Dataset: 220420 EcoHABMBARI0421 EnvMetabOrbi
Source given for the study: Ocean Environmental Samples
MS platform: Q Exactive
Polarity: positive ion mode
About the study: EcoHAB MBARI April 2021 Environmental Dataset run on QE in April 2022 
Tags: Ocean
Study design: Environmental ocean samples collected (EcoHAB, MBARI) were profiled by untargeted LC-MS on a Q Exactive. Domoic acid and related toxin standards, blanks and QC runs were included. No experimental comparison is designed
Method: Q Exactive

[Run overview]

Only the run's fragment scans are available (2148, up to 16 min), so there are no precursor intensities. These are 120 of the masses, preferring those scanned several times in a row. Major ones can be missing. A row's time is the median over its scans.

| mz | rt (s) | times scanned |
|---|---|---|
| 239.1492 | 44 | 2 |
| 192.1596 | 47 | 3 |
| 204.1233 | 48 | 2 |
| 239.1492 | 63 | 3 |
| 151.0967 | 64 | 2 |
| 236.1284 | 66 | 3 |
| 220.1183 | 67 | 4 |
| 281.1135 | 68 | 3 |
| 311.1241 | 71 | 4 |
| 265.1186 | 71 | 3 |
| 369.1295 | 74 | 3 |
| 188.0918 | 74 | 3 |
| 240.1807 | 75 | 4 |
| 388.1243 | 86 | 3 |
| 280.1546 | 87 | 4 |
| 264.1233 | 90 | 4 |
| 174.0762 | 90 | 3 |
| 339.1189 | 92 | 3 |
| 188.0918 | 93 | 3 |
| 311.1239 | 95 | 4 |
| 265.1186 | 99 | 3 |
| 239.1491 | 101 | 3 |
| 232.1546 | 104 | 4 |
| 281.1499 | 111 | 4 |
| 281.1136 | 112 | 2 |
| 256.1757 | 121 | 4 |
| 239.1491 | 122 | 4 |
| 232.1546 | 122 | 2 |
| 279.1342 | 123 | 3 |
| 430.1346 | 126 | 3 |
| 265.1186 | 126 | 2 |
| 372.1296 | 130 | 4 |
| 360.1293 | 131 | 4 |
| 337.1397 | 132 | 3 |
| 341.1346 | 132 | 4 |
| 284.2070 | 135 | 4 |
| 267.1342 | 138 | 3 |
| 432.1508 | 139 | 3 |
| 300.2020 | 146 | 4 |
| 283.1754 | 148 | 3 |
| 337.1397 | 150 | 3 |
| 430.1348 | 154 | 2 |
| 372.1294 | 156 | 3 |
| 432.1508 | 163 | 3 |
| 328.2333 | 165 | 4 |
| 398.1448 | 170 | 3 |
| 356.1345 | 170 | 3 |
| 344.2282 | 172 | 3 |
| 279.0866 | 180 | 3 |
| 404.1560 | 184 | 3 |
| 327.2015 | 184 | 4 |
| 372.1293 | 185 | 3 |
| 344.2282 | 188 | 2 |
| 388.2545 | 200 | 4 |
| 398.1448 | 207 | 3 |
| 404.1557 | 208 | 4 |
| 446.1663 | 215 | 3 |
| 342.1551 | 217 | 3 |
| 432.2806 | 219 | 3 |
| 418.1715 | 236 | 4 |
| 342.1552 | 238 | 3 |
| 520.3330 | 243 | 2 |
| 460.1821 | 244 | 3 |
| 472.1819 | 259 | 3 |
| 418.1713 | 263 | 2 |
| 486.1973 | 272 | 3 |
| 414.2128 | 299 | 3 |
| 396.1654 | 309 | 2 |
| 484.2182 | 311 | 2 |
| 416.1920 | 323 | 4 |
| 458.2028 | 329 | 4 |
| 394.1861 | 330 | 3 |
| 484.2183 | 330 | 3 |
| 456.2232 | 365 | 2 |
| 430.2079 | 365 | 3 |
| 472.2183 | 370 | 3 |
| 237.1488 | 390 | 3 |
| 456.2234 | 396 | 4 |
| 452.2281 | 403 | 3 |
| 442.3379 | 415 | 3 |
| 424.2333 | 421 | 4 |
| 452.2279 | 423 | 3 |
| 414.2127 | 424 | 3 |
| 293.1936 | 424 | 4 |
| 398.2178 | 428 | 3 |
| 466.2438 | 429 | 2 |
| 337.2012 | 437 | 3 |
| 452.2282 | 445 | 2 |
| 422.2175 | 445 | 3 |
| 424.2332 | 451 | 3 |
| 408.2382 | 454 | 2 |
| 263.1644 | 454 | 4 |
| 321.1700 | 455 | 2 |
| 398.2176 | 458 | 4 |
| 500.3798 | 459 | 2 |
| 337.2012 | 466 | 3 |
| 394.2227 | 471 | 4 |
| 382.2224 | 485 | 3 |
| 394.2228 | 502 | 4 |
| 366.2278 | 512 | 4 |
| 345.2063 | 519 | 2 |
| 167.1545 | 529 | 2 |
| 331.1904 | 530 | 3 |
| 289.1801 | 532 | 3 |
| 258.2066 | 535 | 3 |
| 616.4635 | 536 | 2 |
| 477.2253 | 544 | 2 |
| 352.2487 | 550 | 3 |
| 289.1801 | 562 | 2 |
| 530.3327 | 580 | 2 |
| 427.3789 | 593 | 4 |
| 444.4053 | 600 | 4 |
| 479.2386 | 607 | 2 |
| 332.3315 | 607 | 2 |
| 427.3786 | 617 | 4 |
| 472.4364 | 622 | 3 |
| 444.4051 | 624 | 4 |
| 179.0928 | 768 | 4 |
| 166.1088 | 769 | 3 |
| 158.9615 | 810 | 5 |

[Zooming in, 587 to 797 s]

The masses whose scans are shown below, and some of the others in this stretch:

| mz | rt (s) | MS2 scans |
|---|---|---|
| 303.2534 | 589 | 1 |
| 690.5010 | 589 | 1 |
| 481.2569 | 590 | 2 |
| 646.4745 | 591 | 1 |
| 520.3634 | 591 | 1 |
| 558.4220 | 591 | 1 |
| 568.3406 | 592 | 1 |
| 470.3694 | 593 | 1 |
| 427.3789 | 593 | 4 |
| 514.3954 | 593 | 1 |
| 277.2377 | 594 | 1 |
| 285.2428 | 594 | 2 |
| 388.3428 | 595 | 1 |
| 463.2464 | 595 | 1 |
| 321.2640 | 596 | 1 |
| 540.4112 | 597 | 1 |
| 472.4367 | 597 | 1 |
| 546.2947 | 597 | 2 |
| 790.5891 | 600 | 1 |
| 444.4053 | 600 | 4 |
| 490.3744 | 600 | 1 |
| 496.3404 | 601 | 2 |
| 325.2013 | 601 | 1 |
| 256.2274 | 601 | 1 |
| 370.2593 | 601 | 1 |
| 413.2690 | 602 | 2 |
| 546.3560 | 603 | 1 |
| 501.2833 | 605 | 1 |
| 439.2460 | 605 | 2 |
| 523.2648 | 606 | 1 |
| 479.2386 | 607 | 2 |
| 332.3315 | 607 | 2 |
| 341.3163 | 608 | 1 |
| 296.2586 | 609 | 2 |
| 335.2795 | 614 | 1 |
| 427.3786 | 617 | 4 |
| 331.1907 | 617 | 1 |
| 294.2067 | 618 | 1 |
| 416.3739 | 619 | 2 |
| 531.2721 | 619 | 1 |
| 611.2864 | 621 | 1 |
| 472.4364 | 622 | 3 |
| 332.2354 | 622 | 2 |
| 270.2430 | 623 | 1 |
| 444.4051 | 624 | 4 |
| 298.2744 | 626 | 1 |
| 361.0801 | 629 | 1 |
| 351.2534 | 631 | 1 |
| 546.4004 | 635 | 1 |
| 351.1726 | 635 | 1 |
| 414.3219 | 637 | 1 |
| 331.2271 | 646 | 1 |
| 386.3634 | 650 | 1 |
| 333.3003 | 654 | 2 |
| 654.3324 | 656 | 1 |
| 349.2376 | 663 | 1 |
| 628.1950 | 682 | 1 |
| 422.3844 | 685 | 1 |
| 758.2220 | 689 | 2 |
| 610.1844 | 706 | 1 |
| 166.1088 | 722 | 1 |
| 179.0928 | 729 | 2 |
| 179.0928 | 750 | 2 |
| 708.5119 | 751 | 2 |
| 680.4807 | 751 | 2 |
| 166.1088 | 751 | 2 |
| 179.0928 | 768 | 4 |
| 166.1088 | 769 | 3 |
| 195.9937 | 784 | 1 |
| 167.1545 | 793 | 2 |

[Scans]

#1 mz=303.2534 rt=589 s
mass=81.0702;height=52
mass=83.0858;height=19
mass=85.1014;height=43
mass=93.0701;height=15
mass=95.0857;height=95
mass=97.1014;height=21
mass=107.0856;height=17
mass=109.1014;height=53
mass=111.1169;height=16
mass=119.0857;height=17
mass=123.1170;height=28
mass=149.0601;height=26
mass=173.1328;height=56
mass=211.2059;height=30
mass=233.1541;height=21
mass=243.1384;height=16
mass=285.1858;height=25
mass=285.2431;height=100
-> A weak lead: MG 14:0, C17H34O4, [M+H]+.
Peak formulas, by exact mass:
  81.0702 C6H9+
  83.0858 C6H11+
  85.1014 C6H13+
  93.0701 C7H9+
  95.0857 C7H11+
  97.1014 C7H13+
  107.0856 C8H11+
  109.1014 C8H13+
  111.1169 C8H15+
  119.0857 C9H11+
  123.1170 C9H15+
  211.2059 C14H27O+ loss of C3H8O3
  285.2431 C17H33O3+ loss of H2O

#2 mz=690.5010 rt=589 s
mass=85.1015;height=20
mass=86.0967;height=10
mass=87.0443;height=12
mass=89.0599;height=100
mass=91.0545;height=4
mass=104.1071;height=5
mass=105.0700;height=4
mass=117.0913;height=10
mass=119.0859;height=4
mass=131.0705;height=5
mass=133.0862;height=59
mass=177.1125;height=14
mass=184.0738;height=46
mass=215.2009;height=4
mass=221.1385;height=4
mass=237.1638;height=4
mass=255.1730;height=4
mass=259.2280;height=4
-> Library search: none. Formula: undetermined. Small ions: 133.0862 C6H13O3+, 117.0913 C6H13O2+, 104.1071 C5H14NO+, 89.0599 C4H9O2+, 87.0443 C4H7O2+, 86.0967 C5H12N+, 85.1015 C6H13+. Possible markers: 133.0862 (polyethylene glycol unit), 89.0599 (polyethylene glycol unit).

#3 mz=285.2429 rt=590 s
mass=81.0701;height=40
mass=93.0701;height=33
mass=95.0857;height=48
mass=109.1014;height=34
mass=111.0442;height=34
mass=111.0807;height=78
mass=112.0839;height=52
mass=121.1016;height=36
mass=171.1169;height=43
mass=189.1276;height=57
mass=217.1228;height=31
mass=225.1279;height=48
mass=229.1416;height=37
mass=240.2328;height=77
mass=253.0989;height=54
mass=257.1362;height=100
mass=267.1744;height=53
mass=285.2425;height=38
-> The ion is C17H33O3+. This scan alone may not settle the call.

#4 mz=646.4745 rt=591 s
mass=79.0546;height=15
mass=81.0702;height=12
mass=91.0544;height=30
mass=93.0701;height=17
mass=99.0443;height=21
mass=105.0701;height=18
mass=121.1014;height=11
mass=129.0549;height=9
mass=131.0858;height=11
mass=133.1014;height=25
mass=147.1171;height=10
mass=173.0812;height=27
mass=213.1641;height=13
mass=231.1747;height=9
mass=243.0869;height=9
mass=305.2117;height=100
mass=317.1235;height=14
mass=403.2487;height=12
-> Likely formula C31H64O12 ([M+NH4]+, ion C31H68NO12+). This scan alone may not settle the call.
Structure candidates for C31H64O12 [M+NH4]+, most likely first:
  0.24 CCCCCCCCCOCCOCCOCCOCCOCCOCCOCCOCCOCCOCCOCCO
  0.76 none of these
Peak formulas, by exact mass:
  79.0546 C6H7+
  81.0702 C6H9+
  91.0544 C7H7+
  93.0701 C7H9+
  99.0443 C5H7O2+
  105.0701 C8H9+
  121.1014 C9H13+
  129.0549 C6H9O3+
  131.0858 C10H11+
  133.1014 C10H13+
  147.1171 C11H15+
  173.0812 C8H13O4+
  213.1641 C16H21+
  231.1747 C16H23O+
  243.0869 C11H15O6+
  305.2117 C19H29O3+
  317.1235 C14H21O8+

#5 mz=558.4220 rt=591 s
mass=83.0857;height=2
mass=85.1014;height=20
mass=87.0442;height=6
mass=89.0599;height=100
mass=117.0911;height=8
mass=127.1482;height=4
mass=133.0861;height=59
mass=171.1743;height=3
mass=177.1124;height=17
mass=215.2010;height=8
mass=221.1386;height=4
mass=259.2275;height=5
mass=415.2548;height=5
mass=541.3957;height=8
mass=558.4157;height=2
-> [M+NH4]+ of C27H56O10; best candidate, uncertain: CCCCCCCCCOCCOCCOCCOCCOCCOCCOCCOCCOCCO.
Structure candidates for C27H56O10 [M+NH4]+, most likely first:
  0.70 CCCCCCCCCOCCOCCOCCOCCOCCOCCOCCOCCOCCO
  0.30 none of these
Peak formulas, by exact mass:
  85.1014 C6H13+
  87.0442 C4H7O2+
  89.0599 C4H9O2+
  117.0911 C6H13O2+
  133.0861 C6H13O3+
  177.1124 C8H17O4+
  215.2010 C13H27O2+
  259.2275 C15H31O3+
  415.2548 C18H39O10+
  541.3957 C27H57O10+ loss of NH3
  558.4157 C27H60NO10+ precursor

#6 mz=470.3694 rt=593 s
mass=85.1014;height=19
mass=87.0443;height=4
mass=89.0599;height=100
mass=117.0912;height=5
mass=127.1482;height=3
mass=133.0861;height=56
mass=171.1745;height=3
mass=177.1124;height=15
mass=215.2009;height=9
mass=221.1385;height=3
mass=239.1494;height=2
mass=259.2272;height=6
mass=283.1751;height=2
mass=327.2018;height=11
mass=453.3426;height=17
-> [M+NH4]+ of C23H48O8; best candidate, uncertain: CCCCCCCCCOCCOCCOCCOCCOCCOCCOCCO.
Structure candidates for C23H48O8 [M+NH4]+, most likely first:
  0.62 CCCCCCCCCOCCOCCOCCOCCOCCOCCOCCO
  0.38 none of these
Peak formulas, by exact mass:
  85.1014 C6H13+
  89.0599 C4H9O2+
  117.0912 C6H13O2+
  133.0861 C6H13O3+
  177.1124 C8H17O4+
  215.2009 C13H27O2+
  327.2018 C14H31O8+
  453.3426 C23H49O8+ loss of NH3

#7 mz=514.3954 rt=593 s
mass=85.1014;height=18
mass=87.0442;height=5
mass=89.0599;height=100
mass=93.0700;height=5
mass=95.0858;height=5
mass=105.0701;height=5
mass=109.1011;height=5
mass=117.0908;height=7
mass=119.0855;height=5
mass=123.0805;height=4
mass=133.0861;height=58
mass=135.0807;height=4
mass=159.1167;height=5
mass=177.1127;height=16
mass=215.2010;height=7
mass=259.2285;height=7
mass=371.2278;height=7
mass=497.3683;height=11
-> [M+NH4]+ of C25H52O9; a weak lead is CCCCCCCCCOCCOCCOCCOCCOCCOCCOCCOCCO or something close to it. Likely class: Organooxygen compounds.
Structure candidates for C25H52O9 [M+NH4]+, most likely first:
  0.27 CCCCCCCCCOCCOCCOCCOCCOCCOCCOCCOCCO
  0.73 none of these
Peak formulas, by exact mass:
  85.1014 C6H13+
  87.0442 C4H7O2+
  89.0599 C4H9O2+
  93.0700 C7H9+
  95.0858 C7H11+
  105.0701 C8H9+
  109.1011 C8H13+
  117.0908 C6H13O2+
  119.0855 C9H11+
  123.0805 C8H11O+
  133.0861 C6H13O3+
  135.0807 C9H11O+
  159.1167 C12H15+
  177.1127 C8H17O4+
  215.2010 C13H27O2+
  371.2278 C16H35O9+
  497.3683 C25H53O9+ loss of NH3

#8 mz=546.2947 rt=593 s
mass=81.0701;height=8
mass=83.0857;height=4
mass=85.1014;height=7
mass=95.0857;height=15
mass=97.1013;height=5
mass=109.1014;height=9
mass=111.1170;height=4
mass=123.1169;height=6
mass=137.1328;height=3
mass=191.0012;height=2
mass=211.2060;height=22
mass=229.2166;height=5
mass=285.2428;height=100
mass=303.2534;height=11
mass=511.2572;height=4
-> A weak lead: SQMG 14:0, C23H44O11S, [M+NH4]+.
Peak formulas, by exact mass:
  81.0701 C6H9+
  85.1014 C6H13+
  95.0857 C7H11+
  97.1013 C7H13+
  109.1014 C8H13+
  111.1170 C8H15+
  123.1169 C9H15+
  211.2060 C14H27O+
  229.2166 C14H29O2+
  285.2428 C17H33O3+
  303.2534 C17H35O4+

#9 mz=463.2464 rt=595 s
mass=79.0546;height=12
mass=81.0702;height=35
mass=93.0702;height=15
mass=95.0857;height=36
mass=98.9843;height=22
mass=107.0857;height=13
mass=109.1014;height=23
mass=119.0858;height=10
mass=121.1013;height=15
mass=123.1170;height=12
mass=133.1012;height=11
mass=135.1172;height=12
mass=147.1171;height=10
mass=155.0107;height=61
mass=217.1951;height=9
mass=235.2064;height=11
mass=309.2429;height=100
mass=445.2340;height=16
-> Ion formula probably C22H40O8P+.
Peak formulas, by exact mass:
  79.0546 C6H7+
  81.0702 C6H9+
  93.0702 C7H9+
  95.0857 C7H11+
  98.9843 H4O4P+
  107.0857 C8H11+
  109.1014 C8H13+
  119.0858 C9H11+
  121.1013 C9H13+
  123.1170 C9H15+
  133.1012 C10H13+
  135.1172 C10H15+
  147.1171 C11H15+
  155.0107 C3H8O5P+
  217.1951 C16H25+
  235.2064 C16H27O+
  309.2429 C19H33O3+

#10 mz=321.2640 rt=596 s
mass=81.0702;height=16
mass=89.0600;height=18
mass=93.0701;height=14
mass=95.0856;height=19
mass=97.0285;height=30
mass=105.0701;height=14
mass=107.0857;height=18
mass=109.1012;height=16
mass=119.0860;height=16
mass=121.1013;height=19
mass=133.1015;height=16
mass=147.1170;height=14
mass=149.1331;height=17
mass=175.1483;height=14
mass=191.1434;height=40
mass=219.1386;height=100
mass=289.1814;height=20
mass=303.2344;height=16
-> Likely formula C17H36O5 ([M+H]+, ion C17H37O5+). This scan alone may not settle the call.
Structure candidates for C17H36O5 [M+H]+, most likely first:
  0.44 2-[2-[2-(2-nonoxyethoxy)ethoxy]ethoxy]ethanol, CCCCCCCCCOCCOCCOCCOCCO
  0.04 2-[2-[2-[2-(7-methyloctoxy)ethoxy]ethoxy]ethoxy]ethanol, CC(C)CCCCCCOCCOCCOCCOCCO
  0.03 2-[2-[2-[2-(2-methyloctoxy)ethoxy]ethoxy]ethoxy]ethanol, CCCCCCC(C)COCCOCCOCCOCCO
  0.03 2-[2-[2-[2-(3-methyloctoxy)ethoxy]ethoxy]ethoxy]ethanol, CCCCCC(C)CCOCCOCCOCCOCCO
  0.03 2-[2-[2-[2-(6-methyloctoxy)ethoxy]ethoxy]ethoxy]ethanol, CCC(C)CCCCCOCCOCCOCCOCCO
  0.43 none of these
Peak formulas, by exact mass:
  81.0702 C6H9+
  93.0701 C7H9+
  95.0856 C7H11+
  97.0285 C5H5O2+
  105.0701 C8H9+
  107.0857 C8H11+
  109.1012 C8H13+
  119.0860 C9H11+
  121.1013 C9H13+
  133.1015 C10H13+
  147.1170 C11H15+
  149.1331 C11H17+
  175.1483 C13H19+

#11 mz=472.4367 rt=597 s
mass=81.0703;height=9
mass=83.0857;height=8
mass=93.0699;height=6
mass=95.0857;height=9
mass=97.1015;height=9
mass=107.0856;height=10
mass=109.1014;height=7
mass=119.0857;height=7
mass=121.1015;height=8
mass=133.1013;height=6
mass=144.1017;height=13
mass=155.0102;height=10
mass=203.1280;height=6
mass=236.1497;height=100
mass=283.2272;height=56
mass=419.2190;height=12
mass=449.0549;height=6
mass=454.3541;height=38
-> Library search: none. Formula: undetermined. Small ions: 144.1017 C7H14NO2+, 133.1013 C10H13+, 121.1015 C9H13+, 119.0857 C9H11+, 109.1014 C8H13+, 107.0856 C8H11+, 97.1015 C7H13+, 95.0857 C7H11+, 93.0699 C7H9+, 83.0857 C6H11+, 81.0703 C6H9+.

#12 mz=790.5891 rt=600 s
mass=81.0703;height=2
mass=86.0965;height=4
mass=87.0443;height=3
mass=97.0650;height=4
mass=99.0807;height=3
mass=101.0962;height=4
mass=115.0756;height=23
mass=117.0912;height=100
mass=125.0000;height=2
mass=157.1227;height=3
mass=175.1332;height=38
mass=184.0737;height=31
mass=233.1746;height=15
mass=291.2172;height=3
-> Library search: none. Formula: undetermined. Small ions: 117.0912 C6H13O2+, 115.0756 C6H11O2+.

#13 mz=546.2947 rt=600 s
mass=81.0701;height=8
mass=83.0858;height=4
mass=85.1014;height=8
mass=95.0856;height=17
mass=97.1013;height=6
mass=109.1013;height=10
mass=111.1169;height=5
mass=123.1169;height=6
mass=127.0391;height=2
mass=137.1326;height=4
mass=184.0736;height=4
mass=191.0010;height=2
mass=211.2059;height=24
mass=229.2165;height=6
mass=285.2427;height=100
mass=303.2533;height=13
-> A weak lead: SQMG 14:0, C23H44O11S, [M+NH4]+.
Peak formulas, by exact mass:
  81.0701 C6H9+
  85.1014 C6H13+
  95.0856 C7H11+
  97.1013 C7H13+
  109.1013 C8H13+
  111.1169 C8H15+
  123.1169 C9H15+
  211.2059 C14H27O+
  229.2165 C14H29O2+
  285.2427 C17H33O3+
  303.2533 C17H35O4+

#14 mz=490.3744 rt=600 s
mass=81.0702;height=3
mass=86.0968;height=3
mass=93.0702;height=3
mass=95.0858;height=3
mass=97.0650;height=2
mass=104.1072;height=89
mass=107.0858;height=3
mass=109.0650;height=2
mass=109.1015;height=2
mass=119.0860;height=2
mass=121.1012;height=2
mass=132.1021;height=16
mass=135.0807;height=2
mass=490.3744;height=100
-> [M+H]+ of C26H51NO7; a weak lead is LDGCC 16:0, CCCCCCCCCCCCCCCC(=O)OCC(O)COC(OCC[N+](C)(C)C)C(=O)[O-] or something close to it.
Peak formulas, by exact mass:
  104.1072 C5H14NO+
  132.1021 C6H14NO2+
  490.3744 C26H52NO7+ precursor

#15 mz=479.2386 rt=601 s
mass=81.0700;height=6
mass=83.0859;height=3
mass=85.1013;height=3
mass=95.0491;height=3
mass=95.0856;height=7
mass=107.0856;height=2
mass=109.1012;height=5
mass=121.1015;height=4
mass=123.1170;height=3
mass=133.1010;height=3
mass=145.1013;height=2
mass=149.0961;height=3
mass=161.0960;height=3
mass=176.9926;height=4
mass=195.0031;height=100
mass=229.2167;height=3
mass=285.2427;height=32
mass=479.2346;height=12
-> A weak lead: LPG 14:0, C20H41O9P, [M+Na]+.
Peak formulas, by exact mass:
  81.0700 C6H9+
  95.0856 C7H11+
  109.1012 C8H13+
  195.0031 C3H9NaO6P+
  285.2427 C17H33O3+
  479.2346 C20H41NaO9P+ precursor

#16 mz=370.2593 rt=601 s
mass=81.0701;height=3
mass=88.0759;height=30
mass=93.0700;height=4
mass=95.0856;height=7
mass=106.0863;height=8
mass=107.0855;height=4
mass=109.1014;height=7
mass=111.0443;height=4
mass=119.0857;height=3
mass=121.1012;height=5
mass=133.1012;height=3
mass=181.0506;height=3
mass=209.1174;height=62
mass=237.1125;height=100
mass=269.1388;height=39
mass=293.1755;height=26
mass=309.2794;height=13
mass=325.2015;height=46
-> Ion formula probably C20H36NO5+.
Peak formulas, by exact mass:
  95.0856 C7H11+
  109.1014 C8H13+
  111.0443 C6H7O2+
  121.1012 C9H13+
  209.1174 C12H17O3+
  269.1388 C14H21O5+
  293.1755 C17H25O4+
  325.2015 C18H29O5+ loss of C2H7N

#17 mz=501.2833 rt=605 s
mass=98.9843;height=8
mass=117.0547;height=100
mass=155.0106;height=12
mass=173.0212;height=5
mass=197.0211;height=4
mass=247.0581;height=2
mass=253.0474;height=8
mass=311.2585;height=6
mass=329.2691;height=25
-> A weak lead: LPG 16:0;O, C22H45O10P, [M+H]+.
Peak formulas, by exact mass:
  98.9843 H4O4P+
  117.0547 C5H9O3+
  155.0106 C3H8O5P+
  173.0212 C3H10O6P+
  197.0211 C5H10O6P+
  253.0474 C8H14O7P+
  311.2585 C19H35O3+
  329.2691 C19H37O4+

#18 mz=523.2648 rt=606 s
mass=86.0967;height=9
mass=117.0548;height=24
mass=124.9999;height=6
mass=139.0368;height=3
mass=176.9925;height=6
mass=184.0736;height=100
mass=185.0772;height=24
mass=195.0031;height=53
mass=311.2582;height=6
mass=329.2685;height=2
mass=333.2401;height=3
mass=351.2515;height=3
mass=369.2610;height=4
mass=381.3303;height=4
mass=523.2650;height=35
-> Appears at about the same time as scan 17, and the two masses fit one molecule, C22H45O10P, as [M+H]+ there and [M+Na]+ here. Going by this scan only: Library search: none. Formula: undetermined. Small ions: 117.0548 C5H9O3+, 86.0967 C5H12N+.

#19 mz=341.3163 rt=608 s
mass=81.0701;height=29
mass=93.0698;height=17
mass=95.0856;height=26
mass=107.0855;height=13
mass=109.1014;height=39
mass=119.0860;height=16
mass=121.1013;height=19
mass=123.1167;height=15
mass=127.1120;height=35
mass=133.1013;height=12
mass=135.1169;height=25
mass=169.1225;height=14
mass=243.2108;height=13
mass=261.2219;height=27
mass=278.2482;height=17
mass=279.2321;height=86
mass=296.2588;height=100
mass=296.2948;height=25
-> Ion formula probably C20H41N2O2+. The call may need more than this one scan.
Peak formulas, by exact mass:
  81.0701 C6H9+
  93.0698 C7H9+
  95.0856 C7H11+
  107.0855 C8H11+
  109.1014 C8H13+
  119.0860 C9H11+
  121.1013 C9H13+
  123.1167 C9H15+
  127.1120 C8H15O+
  133.1013 C10H13+
  135.1169 C10H15+
  169.1225 C10H17O2+
  278.2482 C18H32NO+
  296.2588 C18H34NO2+ loss of C2H7N
  296.2948 C19H38NO+ loss of CH3NO

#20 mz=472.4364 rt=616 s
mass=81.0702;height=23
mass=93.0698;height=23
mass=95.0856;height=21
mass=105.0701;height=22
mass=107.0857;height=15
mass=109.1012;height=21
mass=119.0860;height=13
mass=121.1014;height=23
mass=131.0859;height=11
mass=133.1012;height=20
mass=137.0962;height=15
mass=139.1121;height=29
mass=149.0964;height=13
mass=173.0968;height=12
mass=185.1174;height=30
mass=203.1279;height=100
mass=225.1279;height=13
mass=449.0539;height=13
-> Ion formula probably C28H58NO4+.
Peak formulas, by exact mass:
  81.0702 C6H9+
  93.0698 C7H9+
  95.0856 C7H11+
  105.0701 C8H9+
  107.0857 C8H11+
  109.1012 C8H13+
  119.0860 C9H11+
  121.1014 C9H13+
  131.0859 C10H11+
  133.1012 C10H13+
  137.0962 C9H13O+
  139.1121 C9H15O+
  149.0964 C10H13O+
  185.1174 C10H17O3+
  203.1279 C10H19O4+

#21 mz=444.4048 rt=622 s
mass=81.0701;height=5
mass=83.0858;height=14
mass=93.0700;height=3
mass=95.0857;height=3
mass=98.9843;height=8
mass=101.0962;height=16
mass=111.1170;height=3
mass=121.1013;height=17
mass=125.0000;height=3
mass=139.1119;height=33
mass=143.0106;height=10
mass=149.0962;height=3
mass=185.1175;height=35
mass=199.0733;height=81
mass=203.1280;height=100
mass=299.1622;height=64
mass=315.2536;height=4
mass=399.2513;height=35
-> Likely formula C26H50O4 ([M+NH4]+, ion C26H54NO4+). This scan alone may not settle the call.
Structure candidates for C26H50O4 [M+NH4]+, most likely first:
  0.20 bis (2ethylhexyl) sebacate, CCCCC(CC)COC(=O)CCCCCCCCC(=O)OCC(CC)CCCC
  0.08 Dioctyl sebacate, CCCCCCCCOC(=O)CCCCCCCCC(=O)OCCCCCCCC
  0.72 none of these
Peak formulas, by exact mass:
  81.0701 C6H9+
  83.0858 C6H11+
  101.0962 C6H13O+
  121.1013 C9H13+
  139.1119 C9H15O+
  185.1175 C10H17O3+
  203.1280 C10H19O4+

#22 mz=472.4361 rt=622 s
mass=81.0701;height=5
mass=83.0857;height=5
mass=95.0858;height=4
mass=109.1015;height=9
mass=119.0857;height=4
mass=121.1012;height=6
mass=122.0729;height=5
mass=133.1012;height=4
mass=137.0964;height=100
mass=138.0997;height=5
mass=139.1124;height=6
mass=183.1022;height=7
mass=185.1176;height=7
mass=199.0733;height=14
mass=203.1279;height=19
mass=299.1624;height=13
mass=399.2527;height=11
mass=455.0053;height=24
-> Likely formula C28H54O4 ([M+NH4]+, ion C28H58NO4+). This scan alone may not settle the call.
Structure candidates for C28H54O4 [M+NH4]+, most likely first:
  0.27 10-O-decyl 1-O-octyl decanedioate, CCCCCCCCCCOC(=O)CCCCCCCCC(=O)OCCCCCCCC
  0.06 10-octadecoxy-10-oxodecanoic acid, CCCCCCCCCCCCCCCCCCOC(=O)CCCCCCCCC(=O)O
  0.05 dinonyl decanedioate, CCCCCCCCCOC(=O)CCCCCCCCC(=O)OCCCCCCCCC
  0.03 bis(7-methyloctyl) decanedioate, CC(C)CCCCCCOC(=O)CCCCCCCCC(=O)OCCCCCCC(C)C
  0.59 none of these
Peak formulas, by exact mass:
  81.0701 C6H9+
  83.0857 C6H11+
  109.1015 C8H13+
  121.1012 C9H13+
  137.0964 C9H13O+
  139.1124 C9H15O+
  183.1022 C10H15O3+
  185.1176 C10H17O3+
  203.1279 C10H19O4+

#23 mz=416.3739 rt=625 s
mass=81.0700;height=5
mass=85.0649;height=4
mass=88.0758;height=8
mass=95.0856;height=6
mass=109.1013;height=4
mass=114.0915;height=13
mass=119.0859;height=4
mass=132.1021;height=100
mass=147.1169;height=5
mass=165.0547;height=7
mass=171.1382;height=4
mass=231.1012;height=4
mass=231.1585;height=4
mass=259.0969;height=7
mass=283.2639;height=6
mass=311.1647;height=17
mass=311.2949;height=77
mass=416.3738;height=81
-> [M+H]+ of C24H49NO4; a weak lead is CCCCCCCCCCCCCCCCCC(=O)OCCN(CCO)CCO or something close to it.
Peak formulas, by exact mass:
  81.0700 C6H9+
  85.0649 C5H9O+
  88.0758 C4H10NO+
  95.0856 C7H11+
  109.1013 C8H13+
  114.0915 C6H12NO+
  119.0859 C9H11+
  132.1021 C6H14NO2+
  147.1169 C11H15+
  231.1585 C12H23O4+
  283.2639 C18H35O2+
  311.2949 C20H39O2+
  416.3738 C24H50NO4+ precursor

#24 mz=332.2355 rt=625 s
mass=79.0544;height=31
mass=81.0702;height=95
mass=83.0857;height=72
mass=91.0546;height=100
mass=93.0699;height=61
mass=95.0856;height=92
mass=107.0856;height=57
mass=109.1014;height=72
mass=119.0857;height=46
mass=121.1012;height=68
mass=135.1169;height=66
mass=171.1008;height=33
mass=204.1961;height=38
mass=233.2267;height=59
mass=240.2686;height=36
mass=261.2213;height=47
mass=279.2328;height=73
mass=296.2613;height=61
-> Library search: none. Ranked ion formulas (unconfirmed): C17H35NO3P+, score 0.09. Small ions: 135.1169 C10H15+, 121.1012 C9H13+, 119.0857 C9H11+, 109.1014 C8H13+, 107.0856 C8H11+, 95.0856 C7H11+, 93.0699 C7H9+, 91.0546 C7H7+, 83.0857 C6H11+, 81.0702 C6H9+, 79.0544 C6H7+. Possible markers: 91.0546 (benzyl or tropylium).

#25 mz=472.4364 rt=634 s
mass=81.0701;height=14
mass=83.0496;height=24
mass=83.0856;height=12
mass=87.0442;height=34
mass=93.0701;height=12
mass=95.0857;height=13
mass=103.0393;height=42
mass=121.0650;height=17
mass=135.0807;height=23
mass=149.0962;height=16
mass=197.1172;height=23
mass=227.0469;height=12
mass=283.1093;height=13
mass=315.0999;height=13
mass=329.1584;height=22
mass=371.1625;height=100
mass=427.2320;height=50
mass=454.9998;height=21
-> Likely formula C28H54O4 ([M+NH4]+, ion C28H58NO4+). This scan alone may not settle the call.
Peak formulas, by exact mass:
  81.0701 C6H9+
  83.0496 C5H7O+
  83.0856 C6H11+
  87.0442 C4H7O2+
  93.0701 C7H9+
  95.0857 C7H11+
  103.0393 C4H7O3+
  121.0650 C8H9O+
  135.0807 C9H11O+
  149.0962 C10H13O+
  197.1172 C11H17O3+

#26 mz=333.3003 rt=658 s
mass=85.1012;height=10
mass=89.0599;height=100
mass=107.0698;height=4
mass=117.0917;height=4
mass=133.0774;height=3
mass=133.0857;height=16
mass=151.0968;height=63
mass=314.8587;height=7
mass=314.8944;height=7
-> [M+H]+ of C19H40O4; a weak lead is 2-[2-(2-tridecoxyethoxy)ethoxy]ethanol, CCCCCCCCCCCCCOCCOCCOCCO or something close to it.
Peak formulas, by exact mass:
  85.1012 C6H13+
  107.0698 C4H11O3+
  151.0968 C6H15O4+

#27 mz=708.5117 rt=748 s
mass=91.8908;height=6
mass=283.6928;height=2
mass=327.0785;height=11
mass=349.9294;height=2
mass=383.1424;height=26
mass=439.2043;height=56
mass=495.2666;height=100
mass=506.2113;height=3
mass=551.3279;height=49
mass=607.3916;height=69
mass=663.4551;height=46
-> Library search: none. Ranked ion formulas (unconfirmed): C44H71NO4P+, score 0.15. Mass differences fit C2H7N to 663.4551.

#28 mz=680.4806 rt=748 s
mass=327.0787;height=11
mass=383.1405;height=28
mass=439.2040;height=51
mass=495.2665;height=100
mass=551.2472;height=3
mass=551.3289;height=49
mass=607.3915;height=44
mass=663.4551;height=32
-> Likely Tris(2,4-di-tert-butylphenyl)phosphate, CC(C)(C)c1ccc(OP(=O)(Oc2ccc(C(C)(C)C)cc2C(C)(C)C)Oc2ccc(C(C)(C)C)cc2C(C)(C)C)c(C(C)(C)C)c1 (C42H63O4P, [M+NH4]+). Likely class: Organic phosphoric acids and derivatives.
Structure candidates for C42H63O4P [M+NH4]+, most likely first:
  0.84 Tris(2,4-di-tert-butylphenyl)phosphate, CC(C)(C)c1ccc(OP(=O)(Oc2ccc(C(C)(C)C)cc2C(C)(C)C)Oc2ccc(C(C)(C)C)cc2C(C)(C)C)c(C(C)(C)C)c1
  0.16 none of these
Peak formulas, by exact mass:
  327.0787 C18H16O4P+
  383.1405 C22H24O4P+
  439.2040 C26H32O4P+
  495.2665 C30H40O4P+
  551.3289 C34H48O4P+
  607.3915 C38H56O4P+ loss of C4H11N
  663.4551 C42H64O4P+ loss of NH3

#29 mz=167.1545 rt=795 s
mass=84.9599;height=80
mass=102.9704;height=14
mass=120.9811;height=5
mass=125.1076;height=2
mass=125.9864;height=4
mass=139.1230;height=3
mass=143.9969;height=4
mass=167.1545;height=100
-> Ion formula probably C10H19N2+. The call may need more than this one scan.

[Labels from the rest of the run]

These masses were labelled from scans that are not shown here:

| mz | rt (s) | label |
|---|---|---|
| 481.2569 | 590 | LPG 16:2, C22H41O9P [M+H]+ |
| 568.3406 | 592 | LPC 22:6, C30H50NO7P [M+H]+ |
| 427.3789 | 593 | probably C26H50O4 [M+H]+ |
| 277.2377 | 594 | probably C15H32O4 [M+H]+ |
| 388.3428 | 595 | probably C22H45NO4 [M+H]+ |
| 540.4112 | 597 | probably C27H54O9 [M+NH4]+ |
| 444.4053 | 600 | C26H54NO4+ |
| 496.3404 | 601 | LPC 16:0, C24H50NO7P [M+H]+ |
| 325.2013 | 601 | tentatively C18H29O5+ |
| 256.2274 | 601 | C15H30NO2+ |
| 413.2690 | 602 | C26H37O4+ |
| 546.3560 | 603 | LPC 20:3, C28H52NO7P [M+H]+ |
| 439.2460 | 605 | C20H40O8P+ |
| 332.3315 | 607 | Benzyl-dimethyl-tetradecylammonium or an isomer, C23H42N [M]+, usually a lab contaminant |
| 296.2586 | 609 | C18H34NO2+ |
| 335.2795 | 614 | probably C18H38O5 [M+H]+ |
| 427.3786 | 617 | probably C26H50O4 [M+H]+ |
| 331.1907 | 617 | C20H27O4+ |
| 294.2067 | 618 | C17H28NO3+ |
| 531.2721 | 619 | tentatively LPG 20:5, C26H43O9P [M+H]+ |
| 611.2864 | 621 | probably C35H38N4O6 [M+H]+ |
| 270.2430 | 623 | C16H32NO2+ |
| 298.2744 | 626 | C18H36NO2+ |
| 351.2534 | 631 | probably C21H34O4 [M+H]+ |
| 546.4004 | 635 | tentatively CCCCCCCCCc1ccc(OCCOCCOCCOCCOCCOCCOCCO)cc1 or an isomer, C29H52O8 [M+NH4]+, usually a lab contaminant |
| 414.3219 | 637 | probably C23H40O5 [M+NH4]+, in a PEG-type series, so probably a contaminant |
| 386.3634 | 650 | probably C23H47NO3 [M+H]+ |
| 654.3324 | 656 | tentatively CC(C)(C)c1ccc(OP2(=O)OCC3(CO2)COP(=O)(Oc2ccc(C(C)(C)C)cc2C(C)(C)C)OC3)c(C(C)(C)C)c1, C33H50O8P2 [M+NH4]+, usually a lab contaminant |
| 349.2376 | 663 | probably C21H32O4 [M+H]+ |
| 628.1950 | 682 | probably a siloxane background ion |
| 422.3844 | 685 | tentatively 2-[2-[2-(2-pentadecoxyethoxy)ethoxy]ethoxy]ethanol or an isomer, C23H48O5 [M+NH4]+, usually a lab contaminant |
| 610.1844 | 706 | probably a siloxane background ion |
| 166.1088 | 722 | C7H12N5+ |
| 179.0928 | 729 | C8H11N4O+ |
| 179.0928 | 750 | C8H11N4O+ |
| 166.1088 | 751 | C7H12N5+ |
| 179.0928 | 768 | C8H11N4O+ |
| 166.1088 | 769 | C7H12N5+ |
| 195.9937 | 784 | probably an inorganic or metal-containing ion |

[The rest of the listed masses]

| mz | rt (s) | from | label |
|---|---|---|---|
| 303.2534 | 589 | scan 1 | tentatively MG 14:0, C17H34O4 [M+H]+ |
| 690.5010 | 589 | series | probably an ethoxylated polymer, one of a series with steps of C2H4O |
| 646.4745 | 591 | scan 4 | probably C31H64O12 [M+NH4]+, in a PEG-type series, so probably a contaminant |
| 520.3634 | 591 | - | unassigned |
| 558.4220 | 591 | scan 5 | tentatively CCCCCCCCCOCCOCCOCCOCCOCCOCCOCCOCCOCCO, C27H56O10 [M+NH4]+, usually a lab contaminant |
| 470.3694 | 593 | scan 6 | tentatively CCCCCCCCCOCCOCCOCCOCCOCCOCCOCCO, C23H48O8 [M+NH4]+, usually a lab contaminant |
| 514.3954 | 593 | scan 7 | tentatively CCCCCCCCCOCCOCCOCCOCCOCCOCCOCCOCCO or an isomer, C25H52O9 [M+NH4]+, usually a lab contaminant |
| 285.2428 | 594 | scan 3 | probably C17H33O3+ |
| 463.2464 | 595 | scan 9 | tentatively C22H40O8P+ |
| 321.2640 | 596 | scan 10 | probably C17H36O5 [M+H]+ |
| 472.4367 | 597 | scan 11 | unassigned |
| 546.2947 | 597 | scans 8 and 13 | tentatively SQMG 14:0, C23H44O11S [M+NH4]+ |
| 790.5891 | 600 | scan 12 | unassigned |
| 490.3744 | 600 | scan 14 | tentatively LDGCC 16:0 or an isomer, C26H51NO7 [M+H]+ |
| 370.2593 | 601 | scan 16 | tentatively C20H36NO5+ |
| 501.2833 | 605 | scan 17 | tentatively LPG 16:0;O, C22H45O10P [M+H]+ |
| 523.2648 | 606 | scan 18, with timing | probably [M+Na]+ of the molecule that gives 501.2833 (tentatively LPG 16:0;O) |
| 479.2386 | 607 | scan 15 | tentatively LPG 14:0, C20H41O9P [M+Na]+ |
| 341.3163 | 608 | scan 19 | tentatively C20H41N2O2+ |
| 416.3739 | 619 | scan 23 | tentatively CCCCCCCCCCCCCCCCCC(=O)OCCN(CCO)CCO or an isomer, C24H49NO4 [M+H]+, usually a lab contaminant |
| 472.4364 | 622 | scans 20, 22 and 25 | probably C28H54O4 [M+NH4]+ |
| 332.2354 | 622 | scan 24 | unassigned |
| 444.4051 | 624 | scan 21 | probably C26H50O4 [M+NH4]+ |
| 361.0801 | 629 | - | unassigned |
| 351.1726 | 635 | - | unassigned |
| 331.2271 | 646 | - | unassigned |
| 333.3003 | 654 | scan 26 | tentatively 2-[2-(2-tridecoxyethoxy)ethoxy]ethanol or an isomer, C19H40O4 [M+H]+, usually a lab contaminant |
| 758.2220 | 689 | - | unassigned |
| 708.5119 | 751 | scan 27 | unassigned |
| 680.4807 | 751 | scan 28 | likely Tris(2,4-di-tert-butylphenyl)phosphate, C42H63O4P [M+NH4]+, usually a lab contaminant |
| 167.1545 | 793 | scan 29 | tentatively C10H19N2+ |

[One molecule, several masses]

- At 605 s, 2 masses probably come from one molecule, tentatively LPG 16:0;O (C22H45O10P): 501.2833 [M+H]+ and 523.2648 [M+Na]+.